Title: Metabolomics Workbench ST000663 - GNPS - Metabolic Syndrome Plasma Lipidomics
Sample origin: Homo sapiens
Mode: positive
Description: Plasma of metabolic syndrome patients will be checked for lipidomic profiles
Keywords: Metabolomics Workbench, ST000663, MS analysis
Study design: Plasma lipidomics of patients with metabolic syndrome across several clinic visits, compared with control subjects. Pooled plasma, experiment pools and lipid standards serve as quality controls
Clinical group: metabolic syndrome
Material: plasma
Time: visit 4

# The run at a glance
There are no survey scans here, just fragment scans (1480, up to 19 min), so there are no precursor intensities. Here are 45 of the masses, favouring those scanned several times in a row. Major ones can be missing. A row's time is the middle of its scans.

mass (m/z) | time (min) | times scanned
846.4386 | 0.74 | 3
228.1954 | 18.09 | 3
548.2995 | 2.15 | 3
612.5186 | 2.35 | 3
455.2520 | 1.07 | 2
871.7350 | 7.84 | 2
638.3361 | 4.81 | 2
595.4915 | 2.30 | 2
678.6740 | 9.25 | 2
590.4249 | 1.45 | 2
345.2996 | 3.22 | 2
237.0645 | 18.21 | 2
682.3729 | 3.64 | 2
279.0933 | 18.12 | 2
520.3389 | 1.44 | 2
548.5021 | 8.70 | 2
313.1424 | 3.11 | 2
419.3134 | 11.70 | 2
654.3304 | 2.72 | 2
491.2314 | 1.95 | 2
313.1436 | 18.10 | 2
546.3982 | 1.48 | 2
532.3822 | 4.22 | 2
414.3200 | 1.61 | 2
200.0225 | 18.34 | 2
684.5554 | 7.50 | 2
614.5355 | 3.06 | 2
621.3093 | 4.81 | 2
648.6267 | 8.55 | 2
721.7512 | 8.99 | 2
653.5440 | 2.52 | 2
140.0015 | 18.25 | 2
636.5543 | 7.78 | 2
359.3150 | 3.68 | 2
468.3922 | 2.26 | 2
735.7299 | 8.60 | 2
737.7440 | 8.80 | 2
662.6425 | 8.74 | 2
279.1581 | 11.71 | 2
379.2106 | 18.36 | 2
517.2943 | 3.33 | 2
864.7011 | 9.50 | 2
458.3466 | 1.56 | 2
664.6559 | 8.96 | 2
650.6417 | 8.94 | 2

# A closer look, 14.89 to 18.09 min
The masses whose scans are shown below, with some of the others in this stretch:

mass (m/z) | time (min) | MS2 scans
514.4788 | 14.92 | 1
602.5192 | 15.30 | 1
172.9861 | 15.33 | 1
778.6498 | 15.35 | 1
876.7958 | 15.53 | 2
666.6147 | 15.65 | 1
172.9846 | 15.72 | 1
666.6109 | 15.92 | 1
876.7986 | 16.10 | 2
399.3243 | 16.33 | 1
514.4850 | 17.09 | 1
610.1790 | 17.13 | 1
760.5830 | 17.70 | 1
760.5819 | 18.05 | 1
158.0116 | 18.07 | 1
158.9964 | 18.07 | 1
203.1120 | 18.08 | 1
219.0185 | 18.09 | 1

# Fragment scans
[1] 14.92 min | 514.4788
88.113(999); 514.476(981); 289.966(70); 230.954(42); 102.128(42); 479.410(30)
Low-mass fragments fit 88.113 C5H14N+. Formula candidates: C31H64NO4+ 0.31. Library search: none.

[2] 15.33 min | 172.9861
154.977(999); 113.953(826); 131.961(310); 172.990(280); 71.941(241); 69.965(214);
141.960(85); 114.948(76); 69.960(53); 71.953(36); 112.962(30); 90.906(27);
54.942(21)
Likely inorganic or metal-containing ion.

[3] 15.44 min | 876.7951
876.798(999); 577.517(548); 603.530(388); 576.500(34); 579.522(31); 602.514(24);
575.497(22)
Lipid: TG 52:2 (C55H102O6, [M+NH4]+). Only the total of carbons and double bonds is known.
Peak formulas, by exact mass:
- 576.500 C36H66NO4+
- 577.517 C37H69O4+
- 876.798 C55H106NO6+ precursor

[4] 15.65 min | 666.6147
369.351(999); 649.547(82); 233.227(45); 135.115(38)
[M+NH4]+ of CE 18:2, C45H76O2 (rule-based lipid annotation). Double-bond position and branching are not determined.
Peak formulas, by exact mass:
- 233.227 C17H29+
- 369.351 C27H45+

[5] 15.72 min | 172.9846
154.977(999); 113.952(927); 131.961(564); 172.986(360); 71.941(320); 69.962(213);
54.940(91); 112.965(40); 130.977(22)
Likely inorganic or metal-containing ion.

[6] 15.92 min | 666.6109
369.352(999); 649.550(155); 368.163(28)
Ion C45H80NO2+, likely [M+NH4]+ of C45H76O2; structure open.
Peak formulas, by exact mass:
- 369.352 C27H45+

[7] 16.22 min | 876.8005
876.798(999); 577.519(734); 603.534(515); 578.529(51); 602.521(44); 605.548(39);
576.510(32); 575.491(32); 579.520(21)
Lipid: TG 52:2 (C55H102O6, [M+NH4]+). Only the total of carbons and double bonds is known.
Peak formulas, by exact mass:
- 577.519 C37H69O4+
- 603.534 C39H71O4+
- 605.548 C39H73O4+
- 876.798 C55H106NO6+ precursor

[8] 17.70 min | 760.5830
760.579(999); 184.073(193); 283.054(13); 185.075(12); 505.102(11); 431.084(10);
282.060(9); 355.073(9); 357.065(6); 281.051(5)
Lipid: PC 34:1 (C42H82NO8P, [M+H]+).
Peak formulas, by exact mass:
- 184.073 C5H15NO4P+
- 760.579 C42H83NO8P+ precursor

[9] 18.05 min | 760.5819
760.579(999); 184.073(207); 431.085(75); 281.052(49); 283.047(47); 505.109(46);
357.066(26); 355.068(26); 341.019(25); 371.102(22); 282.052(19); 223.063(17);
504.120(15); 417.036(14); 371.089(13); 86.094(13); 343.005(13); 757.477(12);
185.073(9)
PC 34:1, C42H82NO8P, [M+H]+; phosphatidylcholine by its class-specific fragments. Sum composition; the individual chains are not resolved.
Peak formulas, by exact mass:
- 184.073 C5H15NO4P+
- 760.579 C42H83NO8P+ precursor

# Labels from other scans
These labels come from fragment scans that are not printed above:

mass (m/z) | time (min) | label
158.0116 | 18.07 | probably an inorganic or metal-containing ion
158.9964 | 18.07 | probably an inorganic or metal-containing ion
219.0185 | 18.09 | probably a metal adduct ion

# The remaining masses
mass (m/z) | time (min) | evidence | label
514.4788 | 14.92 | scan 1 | unlabelled
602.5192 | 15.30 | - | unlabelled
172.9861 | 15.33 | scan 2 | probably an inorganic or metal-containing ion
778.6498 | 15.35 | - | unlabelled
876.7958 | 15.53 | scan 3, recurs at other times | TG 52:2, C55H102O6 [M+NH4]+ (perhaps background, or a peak's tail)
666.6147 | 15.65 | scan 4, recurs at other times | CE 18:2, C45H76O2 [M+NH4]+ (perhaps background, or a peak's tail)
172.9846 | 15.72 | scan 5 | probably an inorganic or metal-containing ion
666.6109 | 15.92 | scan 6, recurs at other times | probably C45H76O2 [M+NH4]+ (perhaps background, or a peak's tail)
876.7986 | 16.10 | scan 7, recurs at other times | TG 52:2, C55H102O6 [M+NH4]+ (perhaps background, or a peak's tail)
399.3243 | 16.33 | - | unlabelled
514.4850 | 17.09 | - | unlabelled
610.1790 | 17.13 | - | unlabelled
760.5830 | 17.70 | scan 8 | PC 34:1, C42H82NO8P [M+H]+
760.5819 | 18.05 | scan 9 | PC 34:1, C42H82NO8P [M+H]+
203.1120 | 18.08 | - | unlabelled